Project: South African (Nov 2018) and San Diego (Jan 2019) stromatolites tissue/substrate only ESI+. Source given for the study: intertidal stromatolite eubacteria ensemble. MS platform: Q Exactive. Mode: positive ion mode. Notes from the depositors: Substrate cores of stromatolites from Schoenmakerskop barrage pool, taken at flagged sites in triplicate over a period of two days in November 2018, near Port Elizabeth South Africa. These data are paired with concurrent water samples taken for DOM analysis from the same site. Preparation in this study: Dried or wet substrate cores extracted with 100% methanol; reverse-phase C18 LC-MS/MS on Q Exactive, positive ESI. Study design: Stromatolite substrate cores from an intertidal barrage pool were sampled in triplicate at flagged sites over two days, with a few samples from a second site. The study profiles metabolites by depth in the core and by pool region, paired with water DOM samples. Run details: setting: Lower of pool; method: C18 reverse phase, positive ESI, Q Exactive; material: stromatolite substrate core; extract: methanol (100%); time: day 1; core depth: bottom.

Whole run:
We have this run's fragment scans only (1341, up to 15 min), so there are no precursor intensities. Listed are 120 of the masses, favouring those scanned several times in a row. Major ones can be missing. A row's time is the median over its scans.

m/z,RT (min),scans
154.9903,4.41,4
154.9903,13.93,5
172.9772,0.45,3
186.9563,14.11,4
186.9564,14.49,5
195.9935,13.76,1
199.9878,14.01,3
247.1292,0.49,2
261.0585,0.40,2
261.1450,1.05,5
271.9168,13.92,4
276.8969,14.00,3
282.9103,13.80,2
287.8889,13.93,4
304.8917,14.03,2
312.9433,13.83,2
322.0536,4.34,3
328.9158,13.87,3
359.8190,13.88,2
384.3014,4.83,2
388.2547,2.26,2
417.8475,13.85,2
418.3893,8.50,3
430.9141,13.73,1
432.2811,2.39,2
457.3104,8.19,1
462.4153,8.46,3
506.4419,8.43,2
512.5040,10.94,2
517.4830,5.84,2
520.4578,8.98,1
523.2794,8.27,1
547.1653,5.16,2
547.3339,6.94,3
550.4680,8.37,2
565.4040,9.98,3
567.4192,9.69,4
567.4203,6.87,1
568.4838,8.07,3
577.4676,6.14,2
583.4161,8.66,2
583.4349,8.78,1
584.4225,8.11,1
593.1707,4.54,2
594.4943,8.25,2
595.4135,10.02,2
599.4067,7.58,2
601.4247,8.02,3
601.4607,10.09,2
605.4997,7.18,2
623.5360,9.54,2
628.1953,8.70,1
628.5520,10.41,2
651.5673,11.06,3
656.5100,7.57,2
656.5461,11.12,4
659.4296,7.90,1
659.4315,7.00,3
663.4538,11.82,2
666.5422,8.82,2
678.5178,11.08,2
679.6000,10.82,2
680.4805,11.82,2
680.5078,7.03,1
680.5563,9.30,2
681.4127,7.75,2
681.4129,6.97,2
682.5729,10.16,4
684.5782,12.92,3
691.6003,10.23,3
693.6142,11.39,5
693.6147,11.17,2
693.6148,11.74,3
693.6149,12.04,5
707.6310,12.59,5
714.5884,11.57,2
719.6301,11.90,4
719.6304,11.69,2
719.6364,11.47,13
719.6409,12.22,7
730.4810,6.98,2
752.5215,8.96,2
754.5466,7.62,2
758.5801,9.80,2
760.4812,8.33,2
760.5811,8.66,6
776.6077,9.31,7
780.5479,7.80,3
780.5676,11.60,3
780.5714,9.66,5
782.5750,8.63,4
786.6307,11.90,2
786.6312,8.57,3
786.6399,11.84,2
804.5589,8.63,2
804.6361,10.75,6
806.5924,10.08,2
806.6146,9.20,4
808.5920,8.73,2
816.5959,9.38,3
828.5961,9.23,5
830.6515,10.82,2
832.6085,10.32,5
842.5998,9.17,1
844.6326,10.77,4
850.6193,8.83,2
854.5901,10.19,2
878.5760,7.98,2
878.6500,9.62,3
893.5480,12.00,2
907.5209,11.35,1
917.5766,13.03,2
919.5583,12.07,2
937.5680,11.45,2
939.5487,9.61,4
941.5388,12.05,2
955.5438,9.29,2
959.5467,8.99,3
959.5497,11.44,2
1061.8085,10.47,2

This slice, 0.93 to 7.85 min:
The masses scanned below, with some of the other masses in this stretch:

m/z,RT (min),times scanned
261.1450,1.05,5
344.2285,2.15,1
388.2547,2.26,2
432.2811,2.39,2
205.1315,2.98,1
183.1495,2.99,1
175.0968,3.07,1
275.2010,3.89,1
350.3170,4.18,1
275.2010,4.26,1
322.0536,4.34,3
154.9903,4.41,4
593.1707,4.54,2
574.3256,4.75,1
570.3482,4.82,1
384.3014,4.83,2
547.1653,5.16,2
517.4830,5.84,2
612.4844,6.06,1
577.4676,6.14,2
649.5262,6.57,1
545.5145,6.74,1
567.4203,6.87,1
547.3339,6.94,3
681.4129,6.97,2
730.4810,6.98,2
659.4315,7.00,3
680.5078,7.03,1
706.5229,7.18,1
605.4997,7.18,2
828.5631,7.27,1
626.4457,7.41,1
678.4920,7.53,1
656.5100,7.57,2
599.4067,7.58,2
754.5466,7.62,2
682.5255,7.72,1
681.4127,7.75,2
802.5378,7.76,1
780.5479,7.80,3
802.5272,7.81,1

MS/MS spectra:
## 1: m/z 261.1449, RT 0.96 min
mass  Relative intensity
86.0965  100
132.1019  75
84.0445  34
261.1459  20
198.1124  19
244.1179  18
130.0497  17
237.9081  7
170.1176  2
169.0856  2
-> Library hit: gamma-Glutamylleucine; C11H20N2O5; [M+H]+; CC(C)CC(NC(=O)CCC(N)C(=O)O)C(=O)O. Regioisomers cannot be ruled out by MS2. (Organic acids and derivatives > Carboxylic acids and derivatives).
Peak formulas, by exact mass: m/z 261.1459 C11H21N2O5+ (precursor); m/z 244.1179 C11H18NO5+ (NH3 lost); m/z 198.1124 C10H16NO3+ (CH5NO2 lost); m/z 170.1176 C9H16NO2+ (C2H5NO3 lost); m/z 169.0856 C9H13O3+ (C2H8N2O2 lost); m/z 132.1019 C6H14NO2+ (C5H7NO3 lost); m/z 130.0497 C5H8NO3+ (C6H13NO2 lost); m/z 86.0965 C5H12N+ (C6H9NO5 lost); m/z 84.0445 C4H6NO+ (C7H15NO4 lost)

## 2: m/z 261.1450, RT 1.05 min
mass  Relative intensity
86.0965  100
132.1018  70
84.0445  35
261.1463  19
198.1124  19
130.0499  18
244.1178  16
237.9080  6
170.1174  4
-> C11H20N2O5, seen as [M+H]+. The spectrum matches gamma-Glutamylleucine, CC(C)CC(NC(=O)CCC(N)C(=O)O)C(=O)O (MSI level 2). Isomers are not excluded.
Peak formulas, by exact mass: m/z 261.1463 C11H21N2O5+ (precursor); m/z 244.1178 C11H18NO5+ (NH3 lost); m/z 198.1124 C10H16NO3+ (CH5NO2 lost); m/z 170.1174 C9H16NO2+ (C2H5NO3 lost); m/z 132.1018 C6H14NO2+ (C5H7NO3 lost); m/z 130.0499 C5H8NO3+ (C6H13NO2 lost); m/z 86.0965 C5H12N+ (C6H9NO5 lost); m/z 84.0445 C4H6NO+ (C7H15NO4 lost)

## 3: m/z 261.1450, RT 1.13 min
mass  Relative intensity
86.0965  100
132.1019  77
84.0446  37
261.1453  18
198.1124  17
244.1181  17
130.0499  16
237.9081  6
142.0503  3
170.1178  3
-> Putatively gamma-Glutamylleucine (C11H20N2O5, [M+H]+): C(C(C)C)C(NC(=O)CCC(N)C(=O)O)C(=O)O Isomers are not excluded. Compound class: Carboxylic acids and derivatives.
Peak formulas, by exact mass: m/z 261.1453 C11H21N2O5+ (precursor); m/z 244.1181 C11H18NO5+ (NH3 lost); m/z 198.1124 C10H16NO3+ (CH5NO2 lost); m/z 170.1178 C9H16NO2+ (C2H5NO3 lost); m/z 142.0503 C6H8NO3+ (C5H13NO2 lost); m/z 132.1019 C6H14NO2+ (C5H7NO3 lost); m/z 130.0499 C5H8NO3+ (C6H13NO2 lost); m/z 86.0965 C5H12N+ (C6H9NO5 lost); m/z 84.0446 C4H6NO+ (C7H15NO4 lost)

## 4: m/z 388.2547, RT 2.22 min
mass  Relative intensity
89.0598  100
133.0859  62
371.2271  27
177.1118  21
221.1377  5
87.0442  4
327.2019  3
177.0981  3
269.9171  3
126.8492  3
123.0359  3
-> Best structure, with high confidence: Octaethylene glycol, OCCOCCOCCOCCOCCOCCOCCOCCO (C16H34O9, [M+NH4]+). Class: Organooxygen compounds.
Chance of each structure for C16H34O9 [M+NH4]+: Octaethylene glycol, OCCOCCOCCOCCOCCOCCOCCOCCO (91%); something else (9%)
Peak formulas, by exact mass: m/z 371.2271 C16H35O9+ (NH3 lost); m/z 177.1118 C8H17O4+; m/z 133.0859 C6H13O3+; m/z 89.0598 C4H9O2+

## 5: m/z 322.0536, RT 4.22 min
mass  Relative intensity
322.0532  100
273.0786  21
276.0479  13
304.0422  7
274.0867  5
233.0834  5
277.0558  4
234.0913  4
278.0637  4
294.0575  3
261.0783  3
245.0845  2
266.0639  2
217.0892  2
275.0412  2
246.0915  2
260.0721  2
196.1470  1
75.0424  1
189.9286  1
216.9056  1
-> Likely formula C18H11NO3S ([M+H]+, ion C18H12NO3S+).
Peak formulas, by exact mass: m/z 322.0532 C18H12NO3S+ (precursor); m/z 304.0422 C18H10NO2S+ (H2O lost); m/z 294.0575 C17H12NO2S+ (CO lost); m/z 278.0637 C17H12NOS+ (CO2 lost); m/z 277.0558 C17H11NOS+•; m/z 276.0479 C17H10NOS+ (CH2O2 lost); m/z 274.0867 C18H12NO2+ (OS lost); m/z 273.0786 C18H11NO2+•; m/z 266.0639 C16H12NOS+ (C2O2 lost); m/z 261.0783 C17H11NO2+•; m/z 246.0915 C17H12NO+ (CO2S lost); m/z 245.0845 C17H11NO+•; m/z 234.0913 C16H12NO+ (C2O2S lost); m/z 233.0834 C16H11NO+•

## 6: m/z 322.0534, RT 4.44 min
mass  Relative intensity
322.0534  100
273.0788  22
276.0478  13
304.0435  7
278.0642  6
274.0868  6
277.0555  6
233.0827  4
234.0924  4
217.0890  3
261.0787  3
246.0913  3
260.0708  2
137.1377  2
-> Likely formula C18H11NO3S ([M+H]+, ion C18H12NO3S+).
Peak formulas, by exact mass: m/z 322.0534 C18H12NO3S+ (precursor); m/z 304.0435 C18H10NO2S+ (H2O lost); m/z 278.0642 C17H12NOS+ (CO2 lost); m/z 277.0555 C17H11NOS+•; m/z 276.0478 C17H10NOS+ (CH2O2 lost); m/z 274.0868 C18H12NO2+ (OS lost); m/z 273.0788 C18H11NO2+•; m/z 261.0787 C17H11NO2+•; m/z 260.0708 C17H10NO2+ (CH2OS lost); m/z 246.0913 C17H12NO+ (CO2S lost); m/z 234.0924 C16H12NO+ (C2O2S lost); m/z 233.0827 C16H11NO+•; m/z 217.0890 C16H11N+•

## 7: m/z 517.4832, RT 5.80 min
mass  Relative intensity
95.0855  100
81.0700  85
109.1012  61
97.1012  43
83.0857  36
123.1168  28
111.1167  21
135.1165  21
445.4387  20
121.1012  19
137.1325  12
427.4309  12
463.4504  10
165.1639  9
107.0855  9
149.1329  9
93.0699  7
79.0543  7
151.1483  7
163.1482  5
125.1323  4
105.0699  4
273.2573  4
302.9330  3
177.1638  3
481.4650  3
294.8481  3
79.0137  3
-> Likely formula C31H64O5 ([M+H]+, ion C31H65O5+). Class: Fatty Acyls.
Peak formulas, by exact mass: m/z 463.4504 C31H59O2+ (3 H2O lost); m/z 445.4387 C31H57O+; m/z 427.4309 C31H55+; m/z 165.1639 C12H21+; m/z 163.1482 C12H19+; m/z 151.1483 C11H19+; m/z 149.1329 C11H17+; m/z 137.1325 C10H17+; m/z 135.1165 C10H15+; m/z 125.1323 C9H17+; m/z 123.1168 C9H15+; m/z 121.1012 C9H13+; m/z 111.1167 C8H15+; m/z 109.1012 C8H13+; m/z 107.0855 C8H11+; m/z 105.0699 C8H9+; m/z 97.1012 C7H13+; m/z 95.0855 C7H11+; m/z 93.0699 C7H9+; m/z 83.0857 C6H11+; m/z 81.0700 C6H9+; m/z 79.0543 C6H7+

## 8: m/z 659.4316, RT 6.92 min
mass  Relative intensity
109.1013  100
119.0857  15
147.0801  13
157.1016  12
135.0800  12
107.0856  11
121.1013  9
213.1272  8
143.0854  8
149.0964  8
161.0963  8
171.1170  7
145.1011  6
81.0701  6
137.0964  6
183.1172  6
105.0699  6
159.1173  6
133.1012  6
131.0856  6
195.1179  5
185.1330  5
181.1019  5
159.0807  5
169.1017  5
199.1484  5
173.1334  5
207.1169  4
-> Putatively Fucoxanthin (C42H58O6, [M+H]+): CC(=O)OC1CC(C)(C)C(=C=CC(C)=CC=CC(C)=CC=CC=C(C)C=CC=C(C)C(=O)CC23OC2(C)CC(O)CC3(C)C)C(C)(O)C1.
Peak formulas, by exact mass: m/z 213.1272 C15H17O+; m/z 207.1169 C16H15+; m/z 199.1484 C15H19+; m/z 195.1179 C15H15+; m/z 185.1330 C14H17+; m/z 183.1172 C14H15+; m/z 173.1334 C13H17+; m/z 171.1170 C13H15+; m/z 169.1017 C13H13+; m/z 161.0963 C11H13O+; m/z 159.1173 C12H15+; m/z 159.0807 C11H11O+; m/z 157.1016 C12H13+; m/z 149.0964 C10H13O+; m/z 147.0801 C10H11O+; m/z 145.1011 C11H13+; m/z 143.0854 C11H11+; m/z 137.0964 C9H13O+; m/z 135.0800 C9H11O+; m/z 133.1012 C10H13+; m/z 131.0856 C10H11+; m/z 121.1013 C9H13+; m/z 119.0857 C9H11+; m/z 109.1013 C8H13+; m/z 107.0856 C8H11+; m/z 105.0699 C8H9+; m/z 81.0701 C6H9+

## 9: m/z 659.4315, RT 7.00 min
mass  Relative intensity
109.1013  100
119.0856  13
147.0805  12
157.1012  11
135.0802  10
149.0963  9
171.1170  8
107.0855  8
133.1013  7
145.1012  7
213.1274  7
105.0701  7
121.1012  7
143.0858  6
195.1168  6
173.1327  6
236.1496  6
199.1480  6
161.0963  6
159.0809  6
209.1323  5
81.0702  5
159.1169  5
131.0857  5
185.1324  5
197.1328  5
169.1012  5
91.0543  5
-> Level 2: Fucoxanthin | C42H58O6 | [M+H]+ | CC(=O)OC1CC(C)(C)C(=C=CC(C)=CC=CC(C)=CC=CC=C(C)C=CC=C(C)C(=O)CC23OC2(C)CC(O)CC3(C)C)C(C)(O)C1.
Peak formulas, by exact mass: m/z 213.1274 C15H17O+; m/z 209.1323 C16H17+; m/z 199.1480 C15H19+; m/z 197.1328 C15H17+; m/z 195.1168 C15H15+; m/z 185.1324 C14H17+; m/z 173.1327 C13H17+; m/z 171.1170 C13H15+; m/z 169.1012 C13H13+; m/z 161.0963 C11H13O+; m/z 159.1169 C12H15+; m/z 159.0809 C11H11O+; m/z 157.1012 C12H13+; m/z 149.0963 C10H13O+; m/z 147.0805 C10H11O+; m/z 145.1012 C11H13+; m/z 143.0858 C11H11+; m/z 135.0802 C9H11O+; m/z 133.1013 C10H13+; m/z 131.0857 C10H11+; m/z 121.1012 C9H13+; m/z 119.0856 C9H11+; m/z 109.1013 C8H13+; m/z 107.0855 C8H11+; m/z 105.0701 C8H9+; m/z 81.0702 C6H9+

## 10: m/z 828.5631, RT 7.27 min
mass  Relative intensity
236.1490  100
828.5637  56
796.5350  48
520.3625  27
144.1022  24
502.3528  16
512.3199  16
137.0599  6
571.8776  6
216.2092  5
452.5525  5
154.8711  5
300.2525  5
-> Precursor loses CH4O to 796.5350. Small ions: 144.1022 C7H14NO2+. No formula scored well. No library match.

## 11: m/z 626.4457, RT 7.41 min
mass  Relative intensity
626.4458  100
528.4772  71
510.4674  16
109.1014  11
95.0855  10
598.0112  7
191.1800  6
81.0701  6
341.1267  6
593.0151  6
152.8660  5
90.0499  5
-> Tentative composition C35H64NO6S+.
Chance of each structure for C35H63NO6S [M+H]+: CC(CCC(OS(=O)(=O)O)C(O)C(O)CN)C1CCC2(C)C1CCC1(C)C2CCC2C3(C)CCCC(C)(C)C3CCC21C (in silico) (9%); CC(CCC(O)C(O)C(CN)OS(=O)(=O)O)C1CCC2(C)C1CCC1(C)C2CCC2C3(C)CCCC(C)(C)C3CCC21C (in silico) (6%); something else (85%)
Peak formulas, by exact mass: m/z 626.4458 C35H64NO6S+ (precursor); m/z 528.4772 C35H62NO2+ (H2O4S lost); m/z 191.1800 C14H23+; m/z 109.1014 C8H13+; m/z 95.0855 C7H11+; m/z 81.0701 C6H9+

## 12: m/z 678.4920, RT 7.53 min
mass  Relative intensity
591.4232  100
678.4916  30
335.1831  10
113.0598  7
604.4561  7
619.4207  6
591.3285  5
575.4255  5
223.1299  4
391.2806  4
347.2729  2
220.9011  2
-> Tentative composition C37H69NNaO8+. Another ion of the same compound would help confirm this.
Peak formulas, by exact mass: m/z 678.4916 C37H69NNaO8+ (precursor); m/z 619.4207 C34H60NaO8+ (C3H9N lost); m/z 575.4255 C33H60NaO6+ (C4H9NO2 lost); m/z 335.1831 C17H28NaO5+; m/z 113.0598 C6H9O2+

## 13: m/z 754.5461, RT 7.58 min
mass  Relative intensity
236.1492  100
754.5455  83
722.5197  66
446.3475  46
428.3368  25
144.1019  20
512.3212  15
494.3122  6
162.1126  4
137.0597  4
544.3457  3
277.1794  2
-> Precursor loses CH4O to 722.5197. Candidate ion formulas, none certain: C42H76NO10+, score 0.78. Top candidate: [M+H]+ of C42H75NO10. Assuming C42H76NO10+: assigned ions: 722.5197 C41H72NO9+, 512.3212 C27H46NO8+, 494.3122 C27H44NO7+, 446.3475 C24H48NO6+, 428.3368 C24H46NO5+, 236.1492 C10H22NO5+, 162.1126 C7H16NO3+, 144.1019 C7H14NO2+. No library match.

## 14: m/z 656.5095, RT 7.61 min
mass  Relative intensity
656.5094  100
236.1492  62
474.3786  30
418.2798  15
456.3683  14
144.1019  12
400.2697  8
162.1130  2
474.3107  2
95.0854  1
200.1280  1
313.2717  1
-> Likely formula C37H69NO8 ([M+H]+, ion C37H70NO8+).
Peak formulas, by exact mass: m/z 656.5094 C37H70NO8+ (precursor); m/z 474.3786 C26H52NO6+ (C11H18O2 lost); m/z 456.3683 C26H50NO5+; m/z 418.2798 C21H40NO7+; m/z 400.2697 C21H38NO6+; m/z 236.1492 C10H22NO5+; m/z 144.1019 C7H14NO2+

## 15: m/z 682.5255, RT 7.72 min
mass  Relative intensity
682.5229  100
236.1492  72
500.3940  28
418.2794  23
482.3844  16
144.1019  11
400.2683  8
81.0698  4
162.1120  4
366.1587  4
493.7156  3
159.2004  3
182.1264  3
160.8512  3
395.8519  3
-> Tentative composition C39H72NO8+.
Peak formulas, by exact mass: m/z 682.5229 C39H72NO8+ (precursor); m/z 500.3940 C28H54NO6+ (C11H18O2 lost); m/z 482.3844 C28H52NO5+; m/z 418.2794 C21H40NO7+; m/z 400.2683 C21H38NO6+; m/z 236.1492 C10H22NO5+; m/z 162.1120 C7H16NO3+; m/z 144.1019 C7H14NO2+; m/z 81.0698 C6H9+

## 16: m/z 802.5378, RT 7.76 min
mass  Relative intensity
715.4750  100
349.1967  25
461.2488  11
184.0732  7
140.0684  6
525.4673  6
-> Tentative composition C44H78NNaO8P+. A better scan would help confirm this.

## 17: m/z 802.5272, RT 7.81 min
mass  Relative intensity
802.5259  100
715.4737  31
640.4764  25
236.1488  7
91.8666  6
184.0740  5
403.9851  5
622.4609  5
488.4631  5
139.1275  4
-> Precursor loses C6H10O5 to 640.4764, C6H12O6 to 622.4609. No formula scored well. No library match.

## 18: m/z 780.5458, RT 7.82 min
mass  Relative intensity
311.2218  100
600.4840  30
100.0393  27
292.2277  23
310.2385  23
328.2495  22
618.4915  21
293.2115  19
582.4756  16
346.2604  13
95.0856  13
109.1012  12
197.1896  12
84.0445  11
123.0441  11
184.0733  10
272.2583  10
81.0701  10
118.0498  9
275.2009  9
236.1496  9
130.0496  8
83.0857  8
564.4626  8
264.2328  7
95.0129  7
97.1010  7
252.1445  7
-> A weak lead: Hex2Cer 28:0;O2, C40H77NO13, [M+H]+.
Peak formulas, by exact mass: m/z 618.4915 C34H68NO8+ (C6H10O5 lost); m/z 600.4840 C34H66NO7+ (C6H12O6 lost); m/z 582.4756 C34H64NO6+ (C6H14O7 lost); m/z 346.2604 C18H36NO5+; m/z 328.2495 C18H34NO4+; m/z 311.2218 C18H31O4+; m/z 310.2385 C18H32NO3+; m/z 293.2115 C18H29O3+; m/z 292.2277 C18H30NO2+; m/z 275.2009 C18H27O2+; m/z 272.2583 C16H34NO2+; m/z 264.2328 C17H30NO+; m/z 252.1445 C10H22NO6+; m/z 236.1496 C10H22NO5+; m/z 197.1896 C13H25O+; m/z 130.0496 C5H8NO3+; m/z 123.0441 C7H7O2+; m/z 118.0498 C4H8NO3+; m/z 109.1012 C8H13+; m/z 100.0393 C4H6NO2+; m/z 97.1010 C7H13+; m/z 95.0856 C7H11+; m/z 95.0129 C5H3O2+; m/z 84.0445 C4H6NO+; m/z 83.0857 C6H11+; m/z 81.0701 C6H9+

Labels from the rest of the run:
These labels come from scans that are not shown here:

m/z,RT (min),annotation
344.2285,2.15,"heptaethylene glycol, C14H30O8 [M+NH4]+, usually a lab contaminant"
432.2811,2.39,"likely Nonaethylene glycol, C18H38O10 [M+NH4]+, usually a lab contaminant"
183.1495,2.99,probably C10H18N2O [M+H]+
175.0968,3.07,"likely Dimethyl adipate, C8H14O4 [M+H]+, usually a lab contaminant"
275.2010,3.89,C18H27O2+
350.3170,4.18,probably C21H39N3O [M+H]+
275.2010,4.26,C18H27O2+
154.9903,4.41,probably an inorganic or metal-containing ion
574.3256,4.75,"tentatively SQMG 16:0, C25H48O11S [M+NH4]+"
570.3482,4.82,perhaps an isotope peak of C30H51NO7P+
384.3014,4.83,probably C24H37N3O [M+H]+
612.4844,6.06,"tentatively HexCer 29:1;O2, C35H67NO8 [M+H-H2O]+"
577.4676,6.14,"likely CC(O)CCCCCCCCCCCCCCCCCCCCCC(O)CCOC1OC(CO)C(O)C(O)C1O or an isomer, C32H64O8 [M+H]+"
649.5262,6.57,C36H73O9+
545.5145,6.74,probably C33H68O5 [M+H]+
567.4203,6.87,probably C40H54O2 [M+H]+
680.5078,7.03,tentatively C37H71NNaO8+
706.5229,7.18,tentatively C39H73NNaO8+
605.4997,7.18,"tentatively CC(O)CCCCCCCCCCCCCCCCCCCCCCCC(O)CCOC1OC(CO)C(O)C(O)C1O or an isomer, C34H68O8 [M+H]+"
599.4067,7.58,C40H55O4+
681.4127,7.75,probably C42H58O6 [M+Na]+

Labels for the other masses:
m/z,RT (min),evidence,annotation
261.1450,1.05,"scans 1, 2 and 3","putatively gamma-Glutamylleucine or an isomer, C11H20N2O5 [M+H]+"
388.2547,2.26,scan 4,"Octaethylene glycol, C16H34O9 [M+NH4]+, usually a lab contaminant"
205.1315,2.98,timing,probably [M+Na]+ of the molecule that gives 183.1495 (C10H18N2O)
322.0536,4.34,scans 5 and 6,probably C18H11NO3S [M+H]+
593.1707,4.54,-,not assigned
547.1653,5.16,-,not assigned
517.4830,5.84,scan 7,probably C31H64O5 [M+H]+
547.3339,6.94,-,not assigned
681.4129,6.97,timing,probably [M+Na]+ of the molecule that gives 659.4315 (putatively Fucoxanthin)
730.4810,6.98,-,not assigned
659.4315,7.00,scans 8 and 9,"putatively Fucoxanthin, C42H58O6 [M+H]+"
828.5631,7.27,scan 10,not assigned
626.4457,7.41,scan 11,tentatively C35H64NO6S+
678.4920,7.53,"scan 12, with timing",probably [M+Na]+ of the molecule that gives 656.5100 (C37H69NO8)
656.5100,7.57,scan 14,probably C37H69NO8 [M+H]+
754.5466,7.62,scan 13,not assigned
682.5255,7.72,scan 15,tentatively C39H72NO8+
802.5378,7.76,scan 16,tentatively C44H78NNaO8P+
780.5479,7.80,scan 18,"tentatively Hex2Cer 28:0;O2, C40H77NO13 [M+H]+"
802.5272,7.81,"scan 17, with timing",probably [M+Na]+ of the molecule that gives 780.5479 (tentatively Hex2Cer 28:0;O2)

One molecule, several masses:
- At 2.99 min, 2 masses probably come from one molecule, C10H18N2O: 183.1495 [M+H]+ and 205.1315 [M+Na]+.
- At 7.00 min, 2 masses probably come from one molecule, putatively Fucoxanthin (C42H58O6): 659.4315 [M+H]+ and 681.4129 [M+Na]+.
- At 7.57 min, 2 masses probably come from one molecule, C37H69NO8: 656.5100 [M+H]+ and 678.4920 [M+Na]+.
- At 7.80 min, 2 masses probably come from one molecule, tentatively Hex2Cer 28:0;O2 (C40H77NO13): 780.5479 [M+H]+ and 802.5272 [M+Na]+.